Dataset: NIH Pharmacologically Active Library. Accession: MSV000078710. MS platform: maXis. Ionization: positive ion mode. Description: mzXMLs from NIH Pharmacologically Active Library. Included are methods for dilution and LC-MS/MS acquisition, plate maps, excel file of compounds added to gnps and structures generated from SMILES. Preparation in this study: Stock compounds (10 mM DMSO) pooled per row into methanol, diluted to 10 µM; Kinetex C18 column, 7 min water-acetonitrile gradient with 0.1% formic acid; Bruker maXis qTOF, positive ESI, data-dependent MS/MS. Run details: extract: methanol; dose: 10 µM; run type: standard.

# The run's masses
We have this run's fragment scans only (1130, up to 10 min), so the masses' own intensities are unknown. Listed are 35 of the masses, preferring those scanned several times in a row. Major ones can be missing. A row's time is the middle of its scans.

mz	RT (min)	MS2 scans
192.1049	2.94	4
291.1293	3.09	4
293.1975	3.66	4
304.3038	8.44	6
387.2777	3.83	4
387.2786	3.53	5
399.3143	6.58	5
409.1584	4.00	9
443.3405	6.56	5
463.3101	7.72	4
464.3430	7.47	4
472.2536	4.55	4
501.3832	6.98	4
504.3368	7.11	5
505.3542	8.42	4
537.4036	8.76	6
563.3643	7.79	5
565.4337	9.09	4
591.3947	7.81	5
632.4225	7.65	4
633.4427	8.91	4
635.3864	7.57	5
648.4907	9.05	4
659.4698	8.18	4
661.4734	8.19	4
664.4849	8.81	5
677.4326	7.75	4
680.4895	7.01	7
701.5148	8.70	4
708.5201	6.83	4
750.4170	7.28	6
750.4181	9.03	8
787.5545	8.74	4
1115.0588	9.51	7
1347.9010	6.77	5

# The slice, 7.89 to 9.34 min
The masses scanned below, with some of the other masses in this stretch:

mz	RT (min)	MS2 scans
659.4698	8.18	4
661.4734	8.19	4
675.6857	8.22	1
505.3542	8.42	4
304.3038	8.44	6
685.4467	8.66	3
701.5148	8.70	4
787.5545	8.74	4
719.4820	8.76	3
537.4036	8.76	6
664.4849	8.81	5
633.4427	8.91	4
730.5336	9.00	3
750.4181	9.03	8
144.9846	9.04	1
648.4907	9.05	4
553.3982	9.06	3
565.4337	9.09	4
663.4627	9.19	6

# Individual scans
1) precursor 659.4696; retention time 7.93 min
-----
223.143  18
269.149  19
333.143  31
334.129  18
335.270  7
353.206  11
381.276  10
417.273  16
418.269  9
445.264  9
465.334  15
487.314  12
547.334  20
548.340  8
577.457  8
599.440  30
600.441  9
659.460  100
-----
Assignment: Likely formula C36H64N2O7 ([M+Na]+, ion C36H64N2NaO7+). Estimated probability 0.87.
Peak assignments: 445.264 C23H38N2NaO5+ | 487.314 C26H44N2NaO5+ | 547.334 C28H48N2NaO7+ | 659.460 precursor

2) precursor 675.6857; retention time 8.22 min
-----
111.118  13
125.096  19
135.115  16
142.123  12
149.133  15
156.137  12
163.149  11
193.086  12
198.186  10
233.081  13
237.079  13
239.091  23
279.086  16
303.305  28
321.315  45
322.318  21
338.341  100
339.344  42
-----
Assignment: Composition C44H87N2O2+; not identified further. Estimated probability 0.97.
Peak assignments: 111.118 C8H15+ | 125.096 C8H13O+ | 135.115 C10H15+ | 142.123 C8H16NO+ | 149.133 C11H17+ | 156.137 C9H18NO+ | 163.149 C12H19+ | 198.186 C12H24NO+ | 303.305 C22H39+ | 321.315 C22H41O+ | 338.341 C22H44NO+

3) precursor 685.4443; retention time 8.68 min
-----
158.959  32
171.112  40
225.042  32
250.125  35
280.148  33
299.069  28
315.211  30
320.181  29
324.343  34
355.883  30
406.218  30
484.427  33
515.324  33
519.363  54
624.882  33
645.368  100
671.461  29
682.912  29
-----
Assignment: Tentative composition C42H63NaO4P+. This ion alone may not settle the call.

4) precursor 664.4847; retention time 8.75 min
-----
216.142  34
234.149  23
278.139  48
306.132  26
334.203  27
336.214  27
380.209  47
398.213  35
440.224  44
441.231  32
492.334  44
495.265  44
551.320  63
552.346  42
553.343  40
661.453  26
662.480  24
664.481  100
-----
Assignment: Tentative composition C42H67NO3P+. This ion alone may not settle the call. Much of the strong signal is not assigned to this ion.

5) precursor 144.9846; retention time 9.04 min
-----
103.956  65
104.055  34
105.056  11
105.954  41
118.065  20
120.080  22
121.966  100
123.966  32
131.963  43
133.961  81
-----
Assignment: Likely inorganic or metal-containing ion. Estimated probability 0.80.

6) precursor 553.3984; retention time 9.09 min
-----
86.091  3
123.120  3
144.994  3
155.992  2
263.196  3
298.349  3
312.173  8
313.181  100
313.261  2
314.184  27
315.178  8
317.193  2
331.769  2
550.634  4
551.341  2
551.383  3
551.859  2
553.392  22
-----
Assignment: Tentative composition C30H58NaO5S+. Estimated probability 0.67.
Structure candidates for C30H58O5S [M+Na]+, most likely first: 35% Didodecyl 3,3'-sulphinylbispropionate, CCCCCCCCCCCCOC(=O)CC[S+]([O-])CCC(=O)OCCCCCCCCCCCC | 65% none of these

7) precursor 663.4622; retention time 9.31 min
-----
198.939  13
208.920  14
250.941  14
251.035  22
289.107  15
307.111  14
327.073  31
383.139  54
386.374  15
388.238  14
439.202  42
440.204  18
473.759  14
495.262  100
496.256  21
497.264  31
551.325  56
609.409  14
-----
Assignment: Composition C42H64O4P+; not identified further. This scan alone may not settle the call.

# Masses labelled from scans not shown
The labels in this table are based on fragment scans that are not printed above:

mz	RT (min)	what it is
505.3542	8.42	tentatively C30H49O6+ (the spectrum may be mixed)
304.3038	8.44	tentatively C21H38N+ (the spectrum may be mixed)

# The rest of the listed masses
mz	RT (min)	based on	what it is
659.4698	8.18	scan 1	probably C36H64N2O7 [M+Na]+
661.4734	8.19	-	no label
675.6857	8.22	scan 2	C44H87N2O2+
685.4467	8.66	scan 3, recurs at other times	tentatively C42H63NaO4P+ (perhaps background, or a peak's tail)
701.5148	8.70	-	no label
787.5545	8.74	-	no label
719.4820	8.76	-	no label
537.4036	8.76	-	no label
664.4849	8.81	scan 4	tentatively C42H67NO3P+ (the spectrum may be mixed)
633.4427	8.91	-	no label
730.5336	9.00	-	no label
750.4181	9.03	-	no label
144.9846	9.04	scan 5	probably an inorganic or metal-containing ion
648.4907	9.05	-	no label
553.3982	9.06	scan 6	tentatively C30H58NaO5S+
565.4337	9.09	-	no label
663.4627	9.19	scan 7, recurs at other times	probably C42H64O4P+ (perhaps background, or a peak's tail)